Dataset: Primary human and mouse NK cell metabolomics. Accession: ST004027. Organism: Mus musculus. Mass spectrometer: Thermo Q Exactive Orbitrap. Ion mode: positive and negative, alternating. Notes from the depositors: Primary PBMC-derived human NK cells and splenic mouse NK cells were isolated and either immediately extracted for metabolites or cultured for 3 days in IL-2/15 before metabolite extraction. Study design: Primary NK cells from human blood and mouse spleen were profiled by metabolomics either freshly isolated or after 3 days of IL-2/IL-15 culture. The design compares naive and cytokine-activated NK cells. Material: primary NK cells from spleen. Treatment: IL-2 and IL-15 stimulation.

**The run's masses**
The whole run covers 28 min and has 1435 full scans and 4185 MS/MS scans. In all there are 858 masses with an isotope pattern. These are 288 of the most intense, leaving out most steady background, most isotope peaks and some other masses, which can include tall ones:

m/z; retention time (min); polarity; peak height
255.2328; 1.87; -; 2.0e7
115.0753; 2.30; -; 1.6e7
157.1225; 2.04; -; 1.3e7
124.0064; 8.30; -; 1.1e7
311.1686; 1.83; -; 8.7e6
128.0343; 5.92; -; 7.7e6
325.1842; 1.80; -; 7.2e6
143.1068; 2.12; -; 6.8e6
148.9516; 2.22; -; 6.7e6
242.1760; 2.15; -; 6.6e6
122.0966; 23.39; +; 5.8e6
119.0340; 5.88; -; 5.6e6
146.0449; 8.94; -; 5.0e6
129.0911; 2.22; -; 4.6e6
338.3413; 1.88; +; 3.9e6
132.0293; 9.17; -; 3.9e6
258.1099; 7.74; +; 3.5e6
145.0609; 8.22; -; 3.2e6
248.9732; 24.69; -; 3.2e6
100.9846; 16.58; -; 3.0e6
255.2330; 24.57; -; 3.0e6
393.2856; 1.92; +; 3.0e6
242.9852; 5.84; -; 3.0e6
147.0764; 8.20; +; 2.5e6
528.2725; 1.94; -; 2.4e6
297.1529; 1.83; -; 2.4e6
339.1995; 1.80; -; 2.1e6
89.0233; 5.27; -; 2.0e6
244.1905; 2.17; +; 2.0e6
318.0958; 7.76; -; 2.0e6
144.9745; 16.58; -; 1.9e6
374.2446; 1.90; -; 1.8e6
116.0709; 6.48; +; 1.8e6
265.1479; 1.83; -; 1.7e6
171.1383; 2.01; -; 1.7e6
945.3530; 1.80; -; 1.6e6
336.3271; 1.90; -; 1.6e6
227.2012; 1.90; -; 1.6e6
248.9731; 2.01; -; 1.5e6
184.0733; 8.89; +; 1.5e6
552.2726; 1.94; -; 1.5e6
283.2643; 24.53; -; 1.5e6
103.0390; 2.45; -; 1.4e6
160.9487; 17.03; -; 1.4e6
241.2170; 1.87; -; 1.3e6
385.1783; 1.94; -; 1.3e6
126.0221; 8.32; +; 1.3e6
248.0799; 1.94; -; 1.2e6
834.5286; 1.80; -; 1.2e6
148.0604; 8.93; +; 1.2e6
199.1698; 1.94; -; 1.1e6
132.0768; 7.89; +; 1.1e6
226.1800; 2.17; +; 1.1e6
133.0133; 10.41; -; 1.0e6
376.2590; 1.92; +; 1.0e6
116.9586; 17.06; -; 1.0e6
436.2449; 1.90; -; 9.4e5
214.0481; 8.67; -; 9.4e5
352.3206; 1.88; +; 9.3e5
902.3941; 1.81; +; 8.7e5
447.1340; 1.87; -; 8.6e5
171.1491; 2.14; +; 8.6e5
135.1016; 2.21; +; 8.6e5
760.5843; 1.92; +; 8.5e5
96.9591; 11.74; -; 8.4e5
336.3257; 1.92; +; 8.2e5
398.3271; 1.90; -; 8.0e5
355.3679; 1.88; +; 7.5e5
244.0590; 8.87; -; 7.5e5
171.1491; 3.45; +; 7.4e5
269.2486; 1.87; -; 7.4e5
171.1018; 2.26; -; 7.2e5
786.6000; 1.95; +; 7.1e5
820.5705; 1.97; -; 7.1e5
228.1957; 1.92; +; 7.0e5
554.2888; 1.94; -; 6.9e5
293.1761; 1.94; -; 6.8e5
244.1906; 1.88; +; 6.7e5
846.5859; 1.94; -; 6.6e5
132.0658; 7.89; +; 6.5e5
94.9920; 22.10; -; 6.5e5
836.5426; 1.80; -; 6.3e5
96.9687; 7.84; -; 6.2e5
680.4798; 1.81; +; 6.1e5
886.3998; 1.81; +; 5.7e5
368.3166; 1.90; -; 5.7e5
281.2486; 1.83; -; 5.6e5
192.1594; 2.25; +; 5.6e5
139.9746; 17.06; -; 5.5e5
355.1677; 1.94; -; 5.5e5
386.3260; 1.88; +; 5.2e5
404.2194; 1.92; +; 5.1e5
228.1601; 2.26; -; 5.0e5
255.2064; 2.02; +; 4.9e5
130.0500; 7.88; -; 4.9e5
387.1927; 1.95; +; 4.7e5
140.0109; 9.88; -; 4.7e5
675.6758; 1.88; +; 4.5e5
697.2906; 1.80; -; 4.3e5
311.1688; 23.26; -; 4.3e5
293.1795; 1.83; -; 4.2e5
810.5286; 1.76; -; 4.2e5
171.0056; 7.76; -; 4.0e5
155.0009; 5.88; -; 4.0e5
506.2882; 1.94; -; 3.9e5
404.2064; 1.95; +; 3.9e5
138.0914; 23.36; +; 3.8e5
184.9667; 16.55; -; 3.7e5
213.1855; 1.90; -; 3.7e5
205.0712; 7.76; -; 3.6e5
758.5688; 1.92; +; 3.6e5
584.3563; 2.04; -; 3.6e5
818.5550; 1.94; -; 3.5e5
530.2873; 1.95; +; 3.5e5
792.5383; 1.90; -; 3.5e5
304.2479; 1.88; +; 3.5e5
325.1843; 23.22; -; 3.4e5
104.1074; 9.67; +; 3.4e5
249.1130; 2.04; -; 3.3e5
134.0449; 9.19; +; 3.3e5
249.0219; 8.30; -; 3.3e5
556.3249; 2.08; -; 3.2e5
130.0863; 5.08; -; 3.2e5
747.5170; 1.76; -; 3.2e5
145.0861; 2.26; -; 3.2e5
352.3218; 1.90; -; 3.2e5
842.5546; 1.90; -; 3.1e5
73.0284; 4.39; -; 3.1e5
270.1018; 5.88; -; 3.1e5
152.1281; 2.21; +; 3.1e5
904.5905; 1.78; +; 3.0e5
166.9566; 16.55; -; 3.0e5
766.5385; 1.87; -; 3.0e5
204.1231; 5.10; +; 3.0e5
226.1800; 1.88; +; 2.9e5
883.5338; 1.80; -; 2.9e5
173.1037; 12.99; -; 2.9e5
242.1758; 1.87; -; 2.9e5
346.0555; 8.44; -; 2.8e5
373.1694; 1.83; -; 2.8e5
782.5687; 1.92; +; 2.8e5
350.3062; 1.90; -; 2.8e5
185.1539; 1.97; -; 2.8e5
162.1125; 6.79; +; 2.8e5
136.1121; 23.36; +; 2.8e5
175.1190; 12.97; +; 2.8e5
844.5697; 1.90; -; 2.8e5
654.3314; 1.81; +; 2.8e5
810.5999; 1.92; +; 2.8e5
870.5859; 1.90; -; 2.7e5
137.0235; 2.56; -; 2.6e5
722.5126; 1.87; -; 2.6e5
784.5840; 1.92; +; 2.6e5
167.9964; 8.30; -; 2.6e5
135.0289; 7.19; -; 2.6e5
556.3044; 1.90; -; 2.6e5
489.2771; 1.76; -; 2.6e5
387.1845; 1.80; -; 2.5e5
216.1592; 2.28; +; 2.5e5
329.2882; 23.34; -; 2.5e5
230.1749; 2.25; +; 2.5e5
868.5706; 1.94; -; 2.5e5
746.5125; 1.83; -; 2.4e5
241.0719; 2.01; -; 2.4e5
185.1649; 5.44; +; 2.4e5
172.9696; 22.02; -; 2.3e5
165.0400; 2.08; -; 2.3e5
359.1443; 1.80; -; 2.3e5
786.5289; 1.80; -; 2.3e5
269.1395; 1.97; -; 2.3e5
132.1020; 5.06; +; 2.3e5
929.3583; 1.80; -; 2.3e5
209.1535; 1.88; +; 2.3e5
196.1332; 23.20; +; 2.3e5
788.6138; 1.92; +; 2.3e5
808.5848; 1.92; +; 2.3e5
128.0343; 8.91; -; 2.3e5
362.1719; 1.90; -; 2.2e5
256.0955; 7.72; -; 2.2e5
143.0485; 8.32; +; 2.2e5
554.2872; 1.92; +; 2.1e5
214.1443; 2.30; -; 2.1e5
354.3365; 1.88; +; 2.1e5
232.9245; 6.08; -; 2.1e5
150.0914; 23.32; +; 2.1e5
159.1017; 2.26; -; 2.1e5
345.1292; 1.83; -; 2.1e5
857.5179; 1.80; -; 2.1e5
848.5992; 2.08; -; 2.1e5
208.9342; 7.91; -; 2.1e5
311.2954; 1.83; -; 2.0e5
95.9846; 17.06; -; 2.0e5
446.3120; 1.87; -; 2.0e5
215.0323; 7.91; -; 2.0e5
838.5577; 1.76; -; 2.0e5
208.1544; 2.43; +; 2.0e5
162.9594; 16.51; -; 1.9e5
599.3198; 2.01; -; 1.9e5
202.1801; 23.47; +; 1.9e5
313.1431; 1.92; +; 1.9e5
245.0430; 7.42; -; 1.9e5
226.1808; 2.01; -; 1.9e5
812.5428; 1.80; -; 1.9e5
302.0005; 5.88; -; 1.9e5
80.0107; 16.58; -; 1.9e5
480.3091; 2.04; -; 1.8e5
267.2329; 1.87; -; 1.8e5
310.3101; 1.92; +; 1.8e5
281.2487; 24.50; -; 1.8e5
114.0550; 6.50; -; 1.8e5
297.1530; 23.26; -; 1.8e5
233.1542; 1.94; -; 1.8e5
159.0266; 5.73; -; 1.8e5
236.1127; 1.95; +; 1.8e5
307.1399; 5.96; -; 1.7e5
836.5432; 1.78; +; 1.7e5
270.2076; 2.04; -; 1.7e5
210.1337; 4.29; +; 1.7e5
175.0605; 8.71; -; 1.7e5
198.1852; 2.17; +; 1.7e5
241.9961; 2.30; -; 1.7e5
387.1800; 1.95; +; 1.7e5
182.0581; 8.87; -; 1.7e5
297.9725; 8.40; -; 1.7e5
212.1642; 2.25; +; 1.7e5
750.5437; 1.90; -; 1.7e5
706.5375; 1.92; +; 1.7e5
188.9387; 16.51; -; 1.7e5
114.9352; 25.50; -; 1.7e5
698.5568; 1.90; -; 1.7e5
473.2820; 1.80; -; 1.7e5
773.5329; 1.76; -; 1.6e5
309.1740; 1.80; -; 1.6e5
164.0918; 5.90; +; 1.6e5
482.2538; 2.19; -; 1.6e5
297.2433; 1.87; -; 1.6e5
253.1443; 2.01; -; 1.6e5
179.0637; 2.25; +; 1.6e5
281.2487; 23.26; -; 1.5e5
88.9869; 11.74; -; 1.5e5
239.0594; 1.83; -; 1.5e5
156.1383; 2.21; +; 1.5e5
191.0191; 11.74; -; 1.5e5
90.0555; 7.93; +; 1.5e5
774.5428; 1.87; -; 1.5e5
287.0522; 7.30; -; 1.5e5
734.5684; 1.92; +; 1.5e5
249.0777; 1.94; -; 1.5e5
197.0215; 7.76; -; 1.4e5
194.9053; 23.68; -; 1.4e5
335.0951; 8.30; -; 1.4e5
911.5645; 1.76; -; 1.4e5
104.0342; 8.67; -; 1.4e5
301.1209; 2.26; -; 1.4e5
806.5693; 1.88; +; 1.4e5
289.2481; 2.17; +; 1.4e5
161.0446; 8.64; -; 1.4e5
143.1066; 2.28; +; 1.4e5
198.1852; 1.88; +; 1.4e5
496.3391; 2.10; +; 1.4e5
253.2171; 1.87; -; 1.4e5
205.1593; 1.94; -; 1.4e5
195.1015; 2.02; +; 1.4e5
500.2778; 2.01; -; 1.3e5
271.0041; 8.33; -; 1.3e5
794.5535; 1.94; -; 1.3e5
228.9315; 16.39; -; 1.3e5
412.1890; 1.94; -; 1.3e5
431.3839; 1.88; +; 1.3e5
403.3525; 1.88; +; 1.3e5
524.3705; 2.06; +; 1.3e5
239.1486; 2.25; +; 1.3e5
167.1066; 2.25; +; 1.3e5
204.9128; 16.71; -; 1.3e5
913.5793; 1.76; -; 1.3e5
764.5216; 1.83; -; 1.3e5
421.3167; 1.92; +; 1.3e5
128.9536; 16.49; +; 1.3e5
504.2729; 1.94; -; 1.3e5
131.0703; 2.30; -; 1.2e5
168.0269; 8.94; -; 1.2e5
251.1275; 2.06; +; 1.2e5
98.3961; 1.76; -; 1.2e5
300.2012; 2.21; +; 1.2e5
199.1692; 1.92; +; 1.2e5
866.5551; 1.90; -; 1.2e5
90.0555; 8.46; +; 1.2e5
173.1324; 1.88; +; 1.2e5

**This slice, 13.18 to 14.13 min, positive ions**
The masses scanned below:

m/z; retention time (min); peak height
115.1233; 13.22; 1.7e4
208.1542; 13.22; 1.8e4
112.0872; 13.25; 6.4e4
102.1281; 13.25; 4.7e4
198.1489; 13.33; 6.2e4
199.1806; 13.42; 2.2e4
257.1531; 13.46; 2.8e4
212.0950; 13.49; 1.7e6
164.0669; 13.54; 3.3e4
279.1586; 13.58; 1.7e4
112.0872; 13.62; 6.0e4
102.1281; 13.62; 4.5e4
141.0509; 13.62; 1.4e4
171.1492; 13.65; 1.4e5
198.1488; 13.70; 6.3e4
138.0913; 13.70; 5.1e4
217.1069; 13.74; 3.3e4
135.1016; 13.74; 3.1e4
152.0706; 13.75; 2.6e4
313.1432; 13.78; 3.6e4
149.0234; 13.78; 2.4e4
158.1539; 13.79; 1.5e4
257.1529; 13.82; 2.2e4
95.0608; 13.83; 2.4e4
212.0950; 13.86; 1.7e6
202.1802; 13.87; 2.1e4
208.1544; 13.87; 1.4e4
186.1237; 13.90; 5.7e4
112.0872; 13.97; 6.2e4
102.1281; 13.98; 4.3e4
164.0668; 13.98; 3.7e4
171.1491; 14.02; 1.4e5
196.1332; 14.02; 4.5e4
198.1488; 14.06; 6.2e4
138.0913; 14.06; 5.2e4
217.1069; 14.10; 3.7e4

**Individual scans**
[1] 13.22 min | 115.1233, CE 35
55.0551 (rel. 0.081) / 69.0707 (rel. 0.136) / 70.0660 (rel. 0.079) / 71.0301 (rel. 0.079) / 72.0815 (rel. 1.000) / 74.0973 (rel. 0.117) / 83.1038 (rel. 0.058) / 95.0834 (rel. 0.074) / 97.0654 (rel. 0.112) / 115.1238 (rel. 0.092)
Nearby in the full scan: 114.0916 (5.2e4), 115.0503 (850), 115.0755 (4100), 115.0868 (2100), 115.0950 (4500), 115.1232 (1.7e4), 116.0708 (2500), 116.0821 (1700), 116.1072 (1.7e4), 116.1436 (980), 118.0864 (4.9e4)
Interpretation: Ion formula C6H15N2+; adduct and structure open.
Fragment ions: 55.0551 C4H7+ (C2H8N2 lost) | 69.0707 C5H9+ (CH6N2 lost) | 70.0660 C4H8N+ (C2H7N lost) | 72.0815 C4H10N+ (C2H5N lost) | 74.0973 C4H12N+ (C2H3N lost) | 115.1238 C6H15N2+ precursor
Structure candidates for C6H14N2 [M+H]+, most likely first: 2,4-dimethyl-1,3-diazinane, CC1CCNC(C)N1 (6%) | N'-ethenylbutane-1,4-diamine, C=CNCCCCN (5%) | something else (89%)

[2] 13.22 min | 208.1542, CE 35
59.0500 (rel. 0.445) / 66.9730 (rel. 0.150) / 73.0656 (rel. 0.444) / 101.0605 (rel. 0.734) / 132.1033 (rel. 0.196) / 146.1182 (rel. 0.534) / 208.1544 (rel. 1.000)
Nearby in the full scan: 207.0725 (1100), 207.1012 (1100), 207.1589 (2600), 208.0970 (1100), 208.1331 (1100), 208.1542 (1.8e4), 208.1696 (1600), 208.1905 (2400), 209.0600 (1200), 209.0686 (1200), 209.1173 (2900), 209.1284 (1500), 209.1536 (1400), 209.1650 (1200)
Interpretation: Best ion formula, uncertain: C9H22NO4+.
Fragment ions: 59.0500 C3H7O+ | 73.0656 C4H9O+ | 101.0605 C5H9O2+ | 208.1544 C9H22NO4+ precursor

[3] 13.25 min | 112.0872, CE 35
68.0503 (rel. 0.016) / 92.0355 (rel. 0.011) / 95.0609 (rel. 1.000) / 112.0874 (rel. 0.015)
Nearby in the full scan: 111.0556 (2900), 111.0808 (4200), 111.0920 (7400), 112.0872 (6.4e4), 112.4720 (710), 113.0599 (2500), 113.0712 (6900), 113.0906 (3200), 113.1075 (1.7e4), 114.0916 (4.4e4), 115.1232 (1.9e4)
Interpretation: Ion C5H10N3+, likely [M+H]+ of C5H9N3; structure open.
Fragment ions: 95.0609 C5H7N2+ (NH3 lost) | 112.0874 C5H10N3+ precursor
Structure candidates for C5H9N3 [M+H]+, most likely first: Betazole, NCCc1ccn[nH]1 (30%) | Histamine, NCCc1c[nH]cn1 (4%) | 2,5-dihydro-1H-pyrrole-2-carboximidamide, N=C(N)C1C=CCN1 (3%) | something else (63%)

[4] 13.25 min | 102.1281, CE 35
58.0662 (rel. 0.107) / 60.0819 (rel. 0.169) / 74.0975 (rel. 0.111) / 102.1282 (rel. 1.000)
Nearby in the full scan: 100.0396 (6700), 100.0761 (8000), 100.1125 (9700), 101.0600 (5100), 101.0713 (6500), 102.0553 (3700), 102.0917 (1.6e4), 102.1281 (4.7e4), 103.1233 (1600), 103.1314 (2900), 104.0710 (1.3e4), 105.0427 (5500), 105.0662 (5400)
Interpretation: Ion formula C6H16N+; adduct and structure open. Class: Organonitrogen compounds.
Fragment ions: 58.0662 C3H8N+ (C3H8 lost) | 60.0819 C3H10N+ (C3H6 lost) | 74.0975 C4H12N+ (C2H4 lost) | 102.1282 C6H16N+ precursor

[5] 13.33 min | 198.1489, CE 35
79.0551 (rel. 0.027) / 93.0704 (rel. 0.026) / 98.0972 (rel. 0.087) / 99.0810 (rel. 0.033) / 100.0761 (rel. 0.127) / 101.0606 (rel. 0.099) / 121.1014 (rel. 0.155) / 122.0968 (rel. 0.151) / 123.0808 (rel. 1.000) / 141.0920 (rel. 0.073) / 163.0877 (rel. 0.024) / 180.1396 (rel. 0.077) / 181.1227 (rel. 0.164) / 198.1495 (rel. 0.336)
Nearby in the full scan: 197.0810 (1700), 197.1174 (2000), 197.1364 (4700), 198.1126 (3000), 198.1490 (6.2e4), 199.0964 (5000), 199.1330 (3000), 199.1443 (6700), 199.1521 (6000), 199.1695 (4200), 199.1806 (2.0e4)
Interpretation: Ion formula C11H20NO2+; adduct and structure open.
Fragment ions: 98.0972 C6H12N+ | 100.0761 C5H10NO+ (C6H10O lost) | 101.0606 C5H9O2+ (C6H11N lost) | 121.1014 C9H13+ (C2H7NO2 lost) | 122.0968 C8H12N+ (C3H8O2 lost) | 123.0808 C8H11O+ (C3H9NO lost) | 141.0920 C8H13O2+ (C3H7N lost) | 180.1396 C11H18NO+ (H2O lost) | 181.1227 C11H17O2+ (NH3 lost) | 198.1495 C11H20NO2+ precursor

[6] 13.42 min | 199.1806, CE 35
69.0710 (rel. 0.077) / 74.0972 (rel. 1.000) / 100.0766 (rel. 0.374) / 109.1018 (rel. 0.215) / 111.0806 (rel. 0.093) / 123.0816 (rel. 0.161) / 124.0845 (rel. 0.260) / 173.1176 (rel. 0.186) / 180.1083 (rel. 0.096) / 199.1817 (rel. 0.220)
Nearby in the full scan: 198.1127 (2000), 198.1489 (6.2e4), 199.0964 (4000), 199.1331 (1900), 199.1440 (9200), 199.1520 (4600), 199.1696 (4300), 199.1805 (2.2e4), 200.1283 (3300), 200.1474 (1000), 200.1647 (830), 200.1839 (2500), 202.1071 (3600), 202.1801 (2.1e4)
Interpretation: Ion formula C11H23N2O+; adduct and structure open. This ion alone may not settle the call.
Fragment ions: 69.0710 C5H9+ | 74.0972 C4H12N+ | 100.0766 C5H10NO+ (C6H13N lost) | 109.1018 C8H13+ (C3H10N2O lost) | 111.0806 C7H11O+ (C4H12N2 lost) | 199.1817 C11H23N2O+ precursor

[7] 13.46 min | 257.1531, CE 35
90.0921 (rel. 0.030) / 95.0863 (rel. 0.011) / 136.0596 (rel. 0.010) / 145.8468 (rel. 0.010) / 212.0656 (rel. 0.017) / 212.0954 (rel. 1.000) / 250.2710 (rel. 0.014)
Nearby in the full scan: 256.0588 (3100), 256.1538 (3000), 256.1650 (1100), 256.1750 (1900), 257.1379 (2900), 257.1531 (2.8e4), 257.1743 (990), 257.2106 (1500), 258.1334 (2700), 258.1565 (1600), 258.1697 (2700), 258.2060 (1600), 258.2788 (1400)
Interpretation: Best ion formula, uncertain: C12H21N2O4+. This ion alone may not settle the call. Much of the strong signal is not assigned to this ion.

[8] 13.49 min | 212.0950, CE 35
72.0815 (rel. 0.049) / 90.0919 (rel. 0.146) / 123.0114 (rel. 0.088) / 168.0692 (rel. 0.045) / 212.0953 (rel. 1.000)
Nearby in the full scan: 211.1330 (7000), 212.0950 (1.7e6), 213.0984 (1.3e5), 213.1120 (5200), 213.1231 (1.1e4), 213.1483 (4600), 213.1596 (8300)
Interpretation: Ion formula C7H18NO4S+; adduct and structure open. Class: Organic sulfonic acids and derivatives.
Fragment ions: 72.0815 C4H10N+ | 90.0919 C4H12NO+ | 123.0114 C3H7O3S+ (C4H11NO lost) | 168.0692 C5H14NO3S+ (C2H4O lost) | 212.0953 C7H18NO4S+ precursor

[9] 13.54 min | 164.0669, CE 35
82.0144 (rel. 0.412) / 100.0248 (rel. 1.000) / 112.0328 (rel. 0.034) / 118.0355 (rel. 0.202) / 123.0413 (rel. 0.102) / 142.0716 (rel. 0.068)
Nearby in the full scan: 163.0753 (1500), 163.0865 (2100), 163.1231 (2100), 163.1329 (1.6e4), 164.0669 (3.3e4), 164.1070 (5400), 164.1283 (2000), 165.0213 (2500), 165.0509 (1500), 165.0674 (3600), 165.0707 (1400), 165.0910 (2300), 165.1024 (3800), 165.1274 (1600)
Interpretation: Reads as magnesium adduct ion (MgC6H10N3O+).

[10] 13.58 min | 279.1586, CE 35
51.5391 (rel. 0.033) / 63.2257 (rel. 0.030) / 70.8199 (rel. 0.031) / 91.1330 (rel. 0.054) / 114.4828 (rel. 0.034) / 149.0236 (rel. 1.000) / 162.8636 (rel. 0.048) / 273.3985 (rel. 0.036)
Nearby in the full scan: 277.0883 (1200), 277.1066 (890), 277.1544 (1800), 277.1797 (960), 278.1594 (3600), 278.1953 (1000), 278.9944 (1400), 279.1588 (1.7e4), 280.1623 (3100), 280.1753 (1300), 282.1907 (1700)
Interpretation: Ion formula C16H23O4+; adduct and structure open. This scan alone may not settle the call.
Fragment ions: 149.0236 C8H5O3+
Structure candidates for C16H22O4 [M+H]+, most likely first: Diisobutyl phthalate, CC(C)COC(=O)c1ccccc1C(=O)OCC(C)C (24%) | Dibutyl phthalate, CCCCOC(=O)c1ccccc1C(=O)OCCCC (6%) | Octyl hydrogen phthalate, CCCCCCCCOC(=O)c1ccccc1C(=O)O (5%) | something else (65%)

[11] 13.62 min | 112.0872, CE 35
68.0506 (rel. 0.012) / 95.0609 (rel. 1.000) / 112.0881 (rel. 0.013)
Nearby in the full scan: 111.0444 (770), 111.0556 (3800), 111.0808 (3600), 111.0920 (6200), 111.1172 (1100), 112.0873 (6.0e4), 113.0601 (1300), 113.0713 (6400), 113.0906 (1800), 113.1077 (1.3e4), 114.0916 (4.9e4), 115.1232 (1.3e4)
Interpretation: [M+H]+ of C5H9N3: Histamine, NCCc1c[nH]cn1, or an isomer much like it. Class: Organonitrogen compounds.
Fragment ions: 95.0609 C5H7N2+ (NH3 lost) | 112.0881 C5H10N3+ precursor
Structure candidates for C5H9N3 [M+H]+, most likely first: Histamine, NCCc1c[nH]cn1 (48%) | something else (52%)

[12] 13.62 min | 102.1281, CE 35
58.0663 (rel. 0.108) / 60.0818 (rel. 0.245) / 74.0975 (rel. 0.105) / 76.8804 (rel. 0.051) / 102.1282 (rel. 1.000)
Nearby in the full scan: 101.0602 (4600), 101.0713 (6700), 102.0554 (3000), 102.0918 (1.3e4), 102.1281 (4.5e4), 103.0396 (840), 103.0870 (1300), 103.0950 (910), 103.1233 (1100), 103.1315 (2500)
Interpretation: Ion formula C6H16N+; adduct and structure open. Class: Organonitrogen compounds.
Fragment ions: 58.0663 C3H8N+ (C3H8 lost) | 60.0818 C3H10N+ (C3H6 lost) | 74.0975 C4H12N+ (C2H4 lost) | 102.1282 C6H16N+ precursor

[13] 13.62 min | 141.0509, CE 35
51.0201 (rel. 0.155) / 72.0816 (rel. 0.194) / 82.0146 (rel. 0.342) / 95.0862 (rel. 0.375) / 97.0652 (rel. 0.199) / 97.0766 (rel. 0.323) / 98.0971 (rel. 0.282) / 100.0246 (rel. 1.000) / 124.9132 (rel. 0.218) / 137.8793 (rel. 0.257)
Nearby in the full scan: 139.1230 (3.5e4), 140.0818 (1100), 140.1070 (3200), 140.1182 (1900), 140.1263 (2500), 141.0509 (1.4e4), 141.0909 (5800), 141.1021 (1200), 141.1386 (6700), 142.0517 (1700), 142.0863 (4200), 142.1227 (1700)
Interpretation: Unassigned. The spectrum may be mixed.

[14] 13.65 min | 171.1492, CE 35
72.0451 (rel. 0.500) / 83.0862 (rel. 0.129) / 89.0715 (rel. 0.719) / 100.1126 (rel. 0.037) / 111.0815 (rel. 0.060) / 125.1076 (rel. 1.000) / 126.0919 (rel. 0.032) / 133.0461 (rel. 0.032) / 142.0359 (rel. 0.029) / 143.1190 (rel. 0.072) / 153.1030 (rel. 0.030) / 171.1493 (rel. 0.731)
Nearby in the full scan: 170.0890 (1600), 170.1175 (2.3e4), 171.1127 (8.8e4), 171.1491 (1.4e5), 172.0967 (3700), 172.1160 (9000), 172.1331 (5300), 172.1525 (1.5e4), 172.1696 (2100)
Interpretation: Ion C9H19N2O+, likely [M+H]+ of C9H18N2O; structure open.
Fragment ions: 72.0451 C3H6NO+ (C6H13N lost) | 83.0862 C6H11+ (C3H8N2O lost) | 89.0715 C3H9N2O+ (C6H10 lost) | 111.0815 C7H11O+ (C2H8N2 lost) | 125.1076 C7H13N2+ (C2H6O lost) | 143.1190 C7H15N2O+ (C2H4 lost) | 171.1493 C9H19N2O+ precursor

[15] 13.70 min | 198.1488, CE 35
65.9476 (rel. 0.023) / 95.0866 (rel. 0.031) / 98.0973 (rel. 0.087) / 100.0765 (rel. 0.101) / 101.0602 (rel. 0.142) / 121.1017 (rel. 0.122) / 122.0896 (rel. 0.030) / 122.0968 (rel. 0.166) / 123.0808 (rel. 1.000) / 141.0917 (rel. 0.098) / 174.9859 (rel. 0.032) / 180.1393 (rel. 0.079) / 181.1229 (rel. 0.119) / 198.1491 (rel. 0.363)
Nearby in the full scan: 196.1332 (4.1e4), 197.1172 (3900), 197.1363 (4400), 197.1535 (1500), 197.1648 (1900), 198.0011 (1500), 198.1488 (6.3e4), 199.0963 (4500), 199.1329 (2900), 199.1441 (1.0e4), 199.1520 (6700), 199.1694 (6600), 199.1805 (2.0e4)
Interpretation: Ion formula C11H20NO2+; adduct and structure open.
Fragment ions: 98.0973 C6H12N+ | 100.0765 C5H10NO+ (C6H10O lost) | 101.0602 C5H9O2+ (C6H11N lost) | 121.1017 C9H13+ (C2H7NO2 lost) | 122.0968 C8H12N+ (C3H8O2 lost) | 123.0808 C8H11O+ (C3H9NO lost) | 141.0917 C8H13O2+ (C3H7N lost) | 180.1393 C11H18NO+ (H2O lost) | 181.1229 C11H17O2+ (NH3 lost) | 198.1491 C11H20NO2+ precursor

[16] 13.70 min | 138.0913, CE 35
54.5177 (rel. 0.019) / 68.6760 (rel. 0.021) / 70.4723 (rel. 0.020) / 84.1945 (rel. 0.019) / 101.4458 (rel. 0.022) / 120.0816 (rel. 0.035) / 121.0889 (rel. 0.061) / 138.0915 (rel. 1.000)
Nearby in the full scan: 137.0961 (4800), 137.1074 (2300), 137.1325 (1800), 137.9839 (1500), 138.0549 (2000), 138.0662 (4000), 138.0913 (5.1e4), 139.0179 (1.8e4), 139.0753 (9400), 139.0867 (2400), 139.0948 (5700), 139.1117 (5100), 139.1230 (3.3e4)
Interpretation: Ion C8H12NO+, likely [M+H]+ of C8H11NO; structure open.

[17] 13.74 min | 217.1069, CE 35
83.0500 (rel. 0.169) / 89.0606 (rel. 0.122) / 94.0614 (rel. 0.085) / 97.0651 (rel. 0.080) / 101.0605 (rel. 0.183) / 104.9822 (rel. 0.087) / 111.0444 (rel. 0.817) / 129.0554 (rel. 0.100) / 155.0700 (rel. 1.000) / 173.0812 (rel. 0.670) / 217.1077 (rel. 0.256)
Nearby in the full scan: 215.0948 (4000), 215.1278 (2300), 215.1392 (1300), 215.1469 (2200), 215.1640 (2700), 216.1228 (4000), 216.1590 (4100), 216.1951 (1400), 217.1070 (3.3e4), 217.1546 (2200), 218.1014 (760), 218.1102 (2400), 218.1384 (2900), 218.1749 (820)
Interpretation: [M+H]+ of C10H16O5; a weak lead is Lactone G (AA-DEG), O=C1CCCCC(=O)OCCOCCO1 or something close to it.
Fragment ions: 83.0500 C5H7O+ | 89.0606 C4H9O2+ | 97.0651 C6H9O+ | 101.0605 C5H9O2+ | 104.9822 C2HO5+ | 111.0444 C6H7O2+ | 129.0554 C6H9O3+ (C4H8O2 lost) | 155.0700 C8H11O3+ (C2H6O2 lost) | 173.0812 C8H13O4+ (C2H4O lost) | 217.1077 C10H17O5+ precursor
Structure candidates for C10H16O5 [M+H]+, most likely first: Lactone G (AA-DEG), O=C1CCCCC(=O)OCCOCCO1 (30%) | something else (70%)

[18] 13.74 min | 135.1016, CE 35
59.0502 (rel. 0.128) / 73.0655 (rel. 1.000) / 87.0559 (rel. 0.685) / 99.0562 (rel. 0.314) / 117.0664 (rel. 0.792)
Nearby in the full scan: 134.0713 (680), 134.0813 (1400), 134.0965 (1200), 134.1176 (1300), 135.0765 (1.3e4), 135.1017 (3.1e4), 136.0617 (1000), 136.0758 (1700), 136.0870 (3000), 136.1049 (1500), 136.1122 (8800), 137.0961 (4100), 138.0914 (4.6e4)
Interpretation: [M+H]+ of C6H14O3; a weak lead is 2-(2-Ethoxyethoxy)ethanol, CCOCCOCCO or something close to it. Much of the strong signal is not assigned to this ion.

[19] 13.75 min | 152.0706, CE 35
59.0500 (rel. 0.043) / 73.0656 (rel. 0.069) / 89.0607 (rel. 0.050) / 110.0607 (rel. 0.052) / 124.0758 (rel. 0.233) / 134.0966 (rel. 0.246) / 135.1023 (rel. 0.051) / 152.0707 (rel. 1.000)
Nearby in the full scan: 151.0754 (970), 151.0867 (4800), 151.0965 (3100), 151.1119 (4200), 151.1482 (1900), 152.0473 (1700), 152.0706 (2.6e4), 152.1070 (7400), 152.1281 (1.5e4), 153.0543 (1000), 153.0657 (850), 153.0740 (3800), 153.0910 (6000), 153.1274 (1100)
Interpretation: Ion formula C8H10NO2+; adduct and structure open.

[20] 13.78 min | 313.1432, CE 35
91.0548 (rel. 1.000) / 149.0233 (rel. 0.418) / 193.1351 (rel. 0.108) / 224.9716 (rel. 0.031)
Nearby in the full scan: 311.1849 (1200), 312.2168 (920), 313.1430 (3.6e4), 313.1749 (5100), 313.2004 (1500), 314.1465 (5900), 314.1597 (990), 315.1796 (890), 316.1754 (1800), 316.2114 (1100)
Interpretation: [M+H]+ of C19H20O4; probably Benzyl butyl phthalate, CCCCOC(=O)c1ccccc1C(=O)OCc1ccccc1 or a near isomer.
Fragment ions: 91.0548 C7H7+ | 149.0233 C8H5O3+

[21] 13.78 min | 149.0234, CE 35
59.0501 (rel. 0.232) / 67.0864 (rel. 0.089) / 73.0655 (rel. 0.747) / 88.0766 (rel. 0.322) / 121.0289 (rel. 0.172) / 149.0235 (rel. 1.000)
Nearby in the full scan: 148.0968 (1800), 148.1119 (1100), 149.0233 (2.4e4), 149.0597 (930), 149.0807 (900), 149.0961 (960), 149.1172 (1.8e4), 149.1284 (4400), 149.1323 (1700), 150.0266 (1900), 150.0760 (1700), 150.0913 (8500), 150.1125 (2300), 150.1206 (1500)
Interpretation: Ion formula C8H5O3+; adduct and structure open. This scan alone may not settle the call. Much of the strong signal is not assigned to this ion. The spectrum may be mixed.

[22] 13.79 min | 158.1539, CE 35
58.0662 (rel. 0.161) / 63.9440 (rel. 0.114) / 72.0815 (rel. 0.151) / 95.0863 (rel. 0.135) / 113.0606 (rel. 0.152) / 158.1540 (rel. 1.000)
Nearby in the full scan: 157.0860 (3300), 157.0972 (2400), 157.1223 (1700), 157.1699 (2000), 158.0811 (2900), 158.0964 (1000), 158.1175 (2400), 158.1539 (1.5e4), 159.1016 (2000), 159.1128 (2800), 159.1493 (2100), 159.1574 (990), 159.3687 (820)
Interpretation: Ion formula C9H20NO+; adduct and structure open.
Fragment ions: 58.0662 C3H8N+ | 72.0815 C4H10N+ (C5H10O lost) | 95.0863 C7H11+ | 158.1540 C9H20NO+ precursor
Structure candidates, most likely first: 2,2,6,6-Tetramethyl-4-piperidinol, CC1(C)CC(O)CC(C)(C)N1 as [M+H]+ (14%) | 1-(1,1-dimethylpiperidin-1-ium-2-yl)ethanol, CC(O)C1CCCC[N+]1(C)C as [M]+ (8%) | 1-(1,1-dimethylpiperidin-1-ium-4-yl)ethanol, CC(O)C1CC[N+](C)(C)CC1 as [M]+ (3%) | something else (75%)

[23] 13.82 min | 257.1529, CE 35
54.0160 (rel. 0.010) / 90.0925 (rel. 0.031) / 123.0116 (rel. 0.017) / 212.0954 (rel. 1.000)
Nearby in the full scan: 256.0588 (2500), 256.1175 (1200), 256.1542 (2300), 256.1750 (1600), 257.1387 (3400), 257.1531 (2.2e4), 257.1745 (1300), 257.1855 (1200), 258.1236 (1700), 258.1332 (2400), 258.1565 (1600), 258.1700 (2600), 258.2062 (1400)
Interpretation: Best ion formula, uncertain: C12H21N2O4+. This ion alone may not settle the call. Much of the strong signal is not assigned to this ion.

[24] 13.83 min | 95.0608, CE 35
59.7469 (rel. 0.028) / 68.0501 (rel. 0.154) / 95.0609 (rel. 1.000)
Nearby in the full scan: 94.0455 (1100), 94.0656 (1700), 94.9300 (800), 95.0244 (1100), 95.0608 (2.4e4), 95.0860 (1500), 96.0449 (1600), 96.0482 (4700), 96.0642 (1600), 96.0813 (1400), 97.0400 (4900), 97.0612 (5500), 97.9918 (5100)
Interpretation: Ion C5H7N2+, likely [M+H]+ of C5H6N2; structure open. This scan alone may not settle the call.
Fragment ions: 68.0501 C4H6N+ (HCN lost) | 95.0609 C5H7N2+ precursor
Structure candidates for C5H6N2 [M+H]+, most likely first: 1-Vinylimidazole, C=Cn1ccnc1 (26%) | 3-Pyridinamine, Nc1cccnc1 (6%) | something else (68%)

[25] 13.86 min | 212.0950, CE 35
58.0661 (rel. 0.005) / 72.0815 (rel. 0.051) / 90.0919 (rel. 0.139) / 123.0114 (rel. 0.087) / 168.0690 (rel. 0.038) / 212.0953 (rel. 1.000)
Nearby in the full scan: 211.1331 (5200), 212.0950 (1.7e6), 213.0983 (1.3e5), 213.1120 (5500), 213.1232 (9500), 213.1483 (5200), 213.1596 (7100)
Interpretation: Ion formula C7H18NO4S+; adduct and structure open.
Fragment ions: 72.0815 C4H10N+ | 90.0919 C4H12NO+ | 123.0114 C3H7O3S+ (C4H11NO lost) | 168.0690 C5H14NO3S+ (C2H4O lost) | 212.0953 C7H18NO4S+ precursor

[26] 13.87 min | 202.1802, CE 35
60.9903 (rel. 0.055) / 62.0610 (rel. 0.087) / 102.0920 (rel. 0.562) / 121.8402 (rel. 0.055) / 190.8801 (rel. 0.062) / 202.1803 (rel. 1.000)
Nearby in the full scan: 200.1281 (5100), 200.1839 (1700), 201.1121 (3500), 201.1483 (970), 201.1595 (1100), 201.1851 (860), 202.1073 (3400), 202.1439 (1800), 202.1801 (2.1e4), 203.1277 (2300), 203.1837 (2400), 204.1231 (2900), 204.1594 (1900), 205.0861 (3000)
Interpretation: Tentatively 4-Hydroxy-1-(2-hydroxyethyl)-2,2,6,6-tetramethylpiperidine, CC1(C)CC(O)CC(C)(C)N1CCO (C11H23NO2, [M+H]+).
Fragment ions: 62.0610 C2H8NO+ | 102.0920 C5H12NO+ | 202.1803 C11H24NO2+ precursor
Structure candidates for C11H23NO2 [M+H]+, most likely first: 4-Hydroxy-1-(2-hydroxyethyl)-2,2,6,6-tetramethylpiperidine, CC1(C)CC(O)CC(C)(C)N1CCO (59%) | 1-(methoxymethyl)-2,2,6,6-tetramethylpiperidin-4-ol, COCN1C(C)(C)CC(O)CC1(C)C (4%) | something else (37%)

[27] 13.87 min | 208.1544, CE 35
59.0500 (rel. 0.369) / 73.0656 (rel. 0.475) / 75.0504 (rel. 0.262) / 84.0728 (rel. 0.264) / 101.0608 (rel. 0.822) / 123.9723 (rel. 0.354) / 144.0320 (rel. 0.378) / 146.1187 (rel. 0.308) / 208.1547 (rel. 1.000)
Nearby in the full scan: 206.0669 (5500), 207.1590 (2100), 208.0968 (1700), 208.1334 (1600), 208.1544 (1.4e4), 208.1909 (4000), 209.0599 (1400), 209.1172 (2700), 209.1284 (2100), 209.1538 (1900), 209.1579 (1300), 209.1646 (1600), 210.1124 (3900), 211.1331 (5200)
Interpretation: Best ion formula, uncertain: C9H22NO4+.
Fragment ions: 59.0500 C3H7O+ | 73.0656 C4H9O+ | 101.0608 C5H9O2+ | 208.1547 C9H22NO4+ precursor

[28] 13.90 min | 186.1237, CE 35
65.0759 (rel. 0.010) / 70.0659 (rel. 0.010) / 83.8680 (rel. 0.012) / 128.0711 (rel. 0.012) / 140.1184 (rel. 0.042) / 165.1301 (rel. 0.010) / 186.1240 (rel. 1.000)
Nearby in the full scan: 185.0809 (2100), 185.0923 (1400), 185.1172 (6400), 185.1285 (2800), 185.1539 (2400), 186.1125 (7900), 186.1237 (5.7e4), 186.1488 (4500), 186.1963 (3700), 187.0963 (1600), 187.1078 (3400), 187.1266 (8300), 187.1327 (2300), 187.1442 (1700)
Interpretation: Precursor loses CH2O2 to 140.1184. By mass alone: 70.0659 C4H8N+. Possible markers: 70.0659 (proline immonium). Candidate ion formulas, none certain: C8H16N3O2+ 0.38.

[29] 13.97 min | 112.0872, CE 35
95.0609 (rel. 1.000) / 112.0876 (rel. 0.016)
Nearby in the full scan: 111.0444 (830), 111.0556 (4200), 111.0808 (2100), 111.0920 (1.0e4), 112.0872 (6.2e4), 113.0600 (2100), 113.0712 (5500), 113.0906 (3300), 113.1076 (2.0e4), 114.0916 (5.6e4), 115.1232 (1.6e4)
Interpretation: Likely Histamine, NCCc1c[nH]cn1 (C5H9N3, [M+H]+). Class: Organonitrogen compounds. This scan alone may not settle the call.
Fragment ions: 95.0609 C5H7N2+ (NH3 lost) | 112.0876 C5H10N3+ precursor
Structure candidates for C5H9N3 [M+H]+, most likely first: Histamine, NCCc1c[nH]cn1 (90%) | something else (10%)

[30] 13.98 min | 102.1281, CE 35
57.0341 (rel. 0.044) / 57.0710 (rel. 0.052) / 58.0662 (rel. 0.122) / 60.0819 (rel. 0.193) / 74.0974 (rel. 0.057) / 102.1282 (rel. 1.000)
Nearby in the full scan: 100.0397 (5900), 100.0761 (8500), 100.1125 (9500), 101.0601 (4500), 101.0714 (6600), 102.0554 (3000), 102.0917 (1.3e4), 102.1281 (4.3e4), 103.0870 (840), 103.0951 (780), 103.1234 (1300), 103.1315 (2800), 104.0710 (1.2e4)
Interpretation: Ion formula C6H16N+; adduct and structure open. Class: Organonitrogen compounds.
Fragment ions: 57.0710 C4H9+ (C2H7N lost) | 58.0662 C3H8N+ (C3H8 lost) | 60.0819 C3H10N+ (C3H6 lost) | 74.0974 C4H12N+ (C2H4 lost) | 102.1282 C6H16N+ precursor

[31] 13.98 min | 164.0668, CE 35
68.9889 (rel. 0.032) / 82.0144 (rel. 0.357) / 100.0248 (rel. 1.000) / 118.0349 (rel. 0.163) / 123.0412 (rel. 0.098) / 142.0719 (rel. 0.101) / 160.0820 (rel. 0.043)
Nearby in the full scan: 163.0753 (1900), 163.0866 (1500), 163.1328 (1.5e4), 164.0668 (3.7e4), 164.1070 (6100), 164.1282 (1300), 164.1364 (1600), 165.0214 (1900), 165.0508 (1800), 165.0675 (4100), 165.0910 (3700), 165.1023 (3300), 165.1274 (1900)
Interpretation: Reads as magnesium adduct ion (MgC6H10N3O+).

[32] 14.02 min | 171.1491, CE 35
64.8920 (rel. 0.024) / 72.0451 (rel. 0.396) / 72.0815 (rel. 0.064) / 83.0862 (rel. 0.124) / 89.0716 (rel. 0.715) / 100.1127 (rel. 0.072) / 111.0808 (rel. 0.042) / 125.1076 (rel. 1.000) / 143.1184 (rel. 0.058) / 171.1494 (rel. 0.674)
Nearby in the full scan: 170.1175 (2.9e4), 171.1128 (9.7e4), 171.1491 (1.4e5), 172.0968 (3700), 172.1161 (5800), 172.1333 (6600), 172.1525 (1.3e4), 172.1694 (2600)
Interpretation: Ion C9H19N2O+, likely [M+H]+ of C9H18N2O; structure open.
Fragment ions: 72.0451 C3H6NO+ (C6H13N lost) | 72.0815 C4H10N+ (C5H9NO lost) | 83.0862 C6H11+ (C3H8N2O lost) | 89.0716 C3H9N2O+ (C6H10 lost) | 100.1127 C6H14N+ (C3H5NO lost) | 111.0808 C7H11O+ (C2H8N2 lost) | 125.1076 C7H13N2+ (C2H6O lost) | 143.1184 C7H15N2O+ (C2H4 lost) | 171.1494 C9H19N2O+ precursor

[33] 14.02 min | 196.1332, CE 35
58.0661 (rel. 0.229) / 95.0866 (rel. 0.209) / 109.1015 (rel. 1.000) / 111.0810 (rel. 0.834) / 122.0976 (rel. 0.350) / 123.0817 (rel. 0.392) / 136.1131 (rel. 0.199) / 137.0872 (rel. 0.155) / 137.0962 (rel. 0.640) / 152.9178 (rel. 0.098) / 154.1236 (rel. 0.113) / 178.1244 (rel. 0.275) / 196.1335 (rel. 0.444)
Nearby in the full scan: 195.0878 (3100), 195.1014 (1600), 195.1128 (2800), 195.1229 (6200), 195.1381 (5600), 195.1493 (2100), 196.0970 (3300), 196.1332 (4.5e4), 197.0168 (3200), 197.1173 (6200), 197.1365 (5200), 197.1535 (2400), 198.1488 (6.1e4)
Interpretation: Ion formula C11H18NO2+; adduct and structure open.
Fragment ions: 58.0661 C3H8N+ | 95.0866 C7H11+ | 109.1015 C8H13+ (C3H5NO2 lost) | 111.0810 C7H11O+ (C4H7NO lost) | 122.0976 C8H12N+ (C3H6O2 lost) | 123.0817 C8H11O+ (C3H7NO lost) | 136.1131 C9H14N+ (C2H4O2 lost) | 137.0962 C9H13O+ (C2H5NO lost) | 154.1236 C9H16NO+ (C2H2O lost) | 178.1244 C11H16NO+ (H2O lost) | 196.1335 C11H18NO2+ precursor

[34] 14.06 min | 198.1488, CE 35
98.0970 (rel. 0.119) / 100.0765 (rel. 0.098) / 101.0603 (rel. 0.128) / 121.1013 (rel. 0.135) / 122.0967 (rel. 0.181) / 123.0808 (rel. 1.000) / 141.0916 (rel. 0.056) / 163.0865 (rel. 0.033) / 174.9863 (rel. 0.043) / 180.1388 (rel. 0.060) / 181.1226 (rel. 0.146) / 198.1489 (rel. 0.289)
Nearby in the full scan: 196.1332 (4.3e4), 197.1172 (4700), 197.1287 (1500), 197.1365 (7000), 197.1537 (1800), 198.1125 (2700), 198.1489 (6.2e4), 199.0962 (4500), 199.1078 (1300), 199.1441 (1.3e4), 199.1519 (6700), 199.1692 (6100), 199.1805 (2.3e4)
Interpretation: Ion formula C11H20NO2+; adduct and structure open.
Fragment ions: 98.0970 C6H12N+ | 100.0765 C5H10NO+ (C6H10O lost) | 101.0603 C5H9O2+ (C6H11N lost) | 121.1013 C9H13+ (C2H7NO2 lost) | 122.0967 C8H12N+ (C3H8O2 lost) | 123.0808 C8H11O+ (C3H9NO lost) | 141.0916 C8H13O2+ (C3H7N lost) | 180.1388 C11H18NO+ (H2O lost) | 181.1226 C11H17O2+ (NH3 lost) | 198.1489 C11H20NO2+ precursor

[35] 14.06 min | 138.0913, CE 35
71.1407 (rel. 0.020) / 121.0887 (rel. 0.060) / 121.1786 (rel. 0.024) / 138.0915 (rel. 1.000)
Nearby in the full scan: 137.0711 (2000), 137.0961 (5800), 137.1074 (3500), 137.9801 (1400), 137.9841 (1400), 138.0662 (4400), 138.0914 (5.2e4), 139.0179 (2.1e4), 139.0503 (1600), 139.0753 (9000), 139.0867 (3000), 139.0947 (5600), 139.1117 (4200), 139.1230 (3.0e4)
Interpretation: Ion formula C8H12NO+; adduct and structure open. This scan alone may not settle the call.
Structure candidates, most likely first: 2,4,6-Trimethylpyridine 1-oxide, Cc1cc(C)[n+]([O-])c(C)c1 as [M+H]+ (8%) | 1-hydroxy-2,4,5-trimethylpyridin-1-ium, Cc1cc(C)[n+](O)cc1C as [M]+ (5%) | 1-hydroxy-3,4,5-trimethylpyridin-1-ium, Cc1c[n+](O)cc(C)c1C as [M]+ (4%) | something else (83%)

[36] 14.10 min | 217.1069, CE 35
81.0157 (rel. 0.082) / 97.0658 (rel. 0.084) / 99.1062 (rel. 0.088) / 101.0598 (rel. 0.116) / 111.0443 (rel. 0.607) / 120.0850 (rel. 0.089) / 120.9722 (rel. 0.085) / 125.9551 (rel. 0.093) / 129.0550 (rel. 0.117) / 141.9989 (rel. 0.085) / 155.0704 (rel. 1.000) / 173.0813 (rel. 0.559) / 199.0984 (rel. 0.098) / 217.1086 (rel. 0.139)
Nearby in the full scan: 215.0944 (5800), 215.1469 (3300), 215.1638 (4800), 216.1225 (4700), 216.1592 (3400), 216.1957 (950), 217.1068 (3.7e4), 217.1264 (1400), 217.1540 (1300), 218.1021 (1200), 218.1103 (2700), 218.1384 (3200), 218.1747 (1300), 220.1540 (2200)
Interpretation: [M+H]+ of C10H16O5; a weak lead is Lactone G (AA-DEG), O=C1CCCCC(=O)OCCOCCO1 or something close to it.
Fragment ions: 97.0658 C6H9O+ | 101.0598 C5H9O2+ | 111.0443 C6H7O2+ | 129.0550 C6H9O3+ (C4H8O2 lost) | 155.0704 C8H11O3+ (C2H6O2 lost) | 173.0813 C8H13O4+ (C2H4O lost) | 199.0984 C10H15O4+ (H2O lost) | 217.1086 C10H17O5+ precursor
Structure candidates, most likely first: Lactone G (AA-DEG), O=C1CCCCC(=O)OCCOCCO1 as [M+H]+ (31%) | bis(2-hydroxyethyl) hexanedioate, O=C(CCCCC(=O)OCCO)OCCO as [M+H-H2O]+ (7%) | 6-[2-(2-hydroxyethoxy)ethoxy]-6-oxohexanoic acid, O=C(O)CCCCC(=O)OCCOCCO as [M+H-H2O]+ (6%) | something else (56%)

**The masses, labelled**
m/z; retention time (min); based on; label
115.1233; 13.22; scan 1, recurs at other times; C6H15N2+ (perhaps background, or a peak's tail)
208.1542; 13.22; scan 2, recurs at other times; tentatively C9H22NO4+ (perhaps background, or a peak's tail)
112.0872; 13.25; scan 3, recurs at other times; probably C5H9N3 [M+H]+ (perhaps background, or a peak's tail)
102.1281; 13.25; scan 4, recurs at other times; C6H16N+ (perhaps background, or a peak's tail)
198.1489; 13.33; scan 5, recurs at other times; C11H20NO2+ (perhaps background, or a peak's tail)
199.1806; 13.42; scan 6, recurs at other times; probably C11H23N2O+ (perhaps background, or a peak's tail)
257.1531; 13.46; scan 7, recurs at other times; tentatively C12H21N2O4+ (the spectrum may be mixed) (perhaps background, or a peak's tail)
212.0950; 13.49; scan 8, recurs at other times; C7H18NO4S+ (perhaps background, or a peak's tail)
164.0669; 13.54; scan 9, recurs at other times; probably a magnesium adduct ion (perhaps background, or a peak's tail)
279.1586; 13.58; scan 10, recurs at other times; probably C16H23O4+ (perhaps background, or a peak's tail)
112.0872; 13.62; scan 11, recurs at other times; Histamine or an isomer, C5H9N3 [M+H]+ (perhaps background, or a peak's tail)
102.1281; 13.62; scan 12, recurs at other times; C6H16N+ (perhaps background, or a peak's tail)
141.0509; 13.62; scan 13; unknown
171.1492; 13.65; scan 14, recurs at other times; probably C9H18N2O [M+H]+ (perhaps background, or a peak's tail)
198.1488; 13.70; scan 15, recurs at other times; C11H20NO2+ (perhaps background, or a peak's tail)
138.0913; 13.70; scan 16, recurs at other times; probably C8H11NO [M+H]+ (perhaps background, or a peak's tail)
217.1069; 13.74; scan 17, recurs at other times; tentatively Lactone G (AA-DEG) or an isomer, C10H16O5 [M+H]+, usually a lab contaminant (perhaps background, or a peak's tail)
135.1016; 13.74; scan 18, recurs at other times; tentatively 2-(2-Ethoxyethoxy)ethanol or an isomer, C6H14O3 [M+H]+ (the spectrum may be mixed), usually a lab contaminant (perhaps background, or a peak's tail)
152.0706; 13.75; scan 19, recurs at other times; probably C8H10NO2+ (perhaps background, or a peak's tail)
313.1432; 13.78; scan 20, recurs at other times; likely Benzyl butyl phthalate or an isomer, C19H20O4 [M+H]+, usually a lab contaminant (perhaps background, or a peak's tail)
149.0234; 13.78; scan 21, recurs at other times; probably C8H5O3+ (the spectrum may be mixed) (perhaps background, or a peak's tail)
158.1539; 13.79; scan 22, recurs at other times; C9H20NO+ (perhaps background, or a peak's tail)
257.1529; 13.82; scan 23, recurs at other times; tentatively C12H21N2O4+ (the spectrum may be mixed) (perhaps background, or a peak's tail)
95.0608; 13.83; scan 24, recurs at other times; probably C5H6N2 [M+H]+ (perhaps background, or a peak's tail)
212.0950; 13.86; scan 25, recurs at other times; C7H18NO4S+ (perhaps background, or a peak's tail)
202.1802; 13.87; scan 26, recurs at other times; tentatively 4-Hydroxy-1-(2-hydroxyethyl)-2,2,6,6-tetramethylpiperidine, C11H23NO2 [M+H]+, usually a lab contaminant (perhaps background, or a peak's tail)
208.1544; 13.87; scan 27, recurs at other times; tentatively C9H22NO4+ (perhaps background, or a peak's tail)
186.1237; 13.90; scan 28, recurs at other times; unknown (perhaps background, or a peak's tail)
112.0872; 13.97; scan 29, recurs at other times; likely Histamine, C5H9N3 [M+H]+ (perhaps background, or a peak's tail)
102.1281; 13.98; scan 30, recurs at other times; C6H16N+ (perhaps background, or a peak's tail)
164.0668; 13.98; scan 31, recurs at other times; probably a magnesium adduct ion (perhaps background, or a peak's tail)
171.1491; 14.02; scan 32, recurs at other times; probably C9H18N2O [M+H]+ (perhaps background, or a peak's tail)
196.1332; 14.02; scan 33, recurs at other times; C11H18NO2+ (perhaps background, or a peak's tail)
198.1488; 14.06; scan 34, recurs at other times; C11H20NO2+ (perhaps background, or a peak's tail)
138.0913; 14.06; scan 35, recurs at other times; probably C8H12NO+ (perhaps background, or a peak's tail)
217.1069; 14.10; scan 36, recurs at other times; tentatively Lactone G (AA-DEG) or an isomer, C10H16O5 [M+H]+, usually a lab contaminant (perhaps background, or a peak's tail)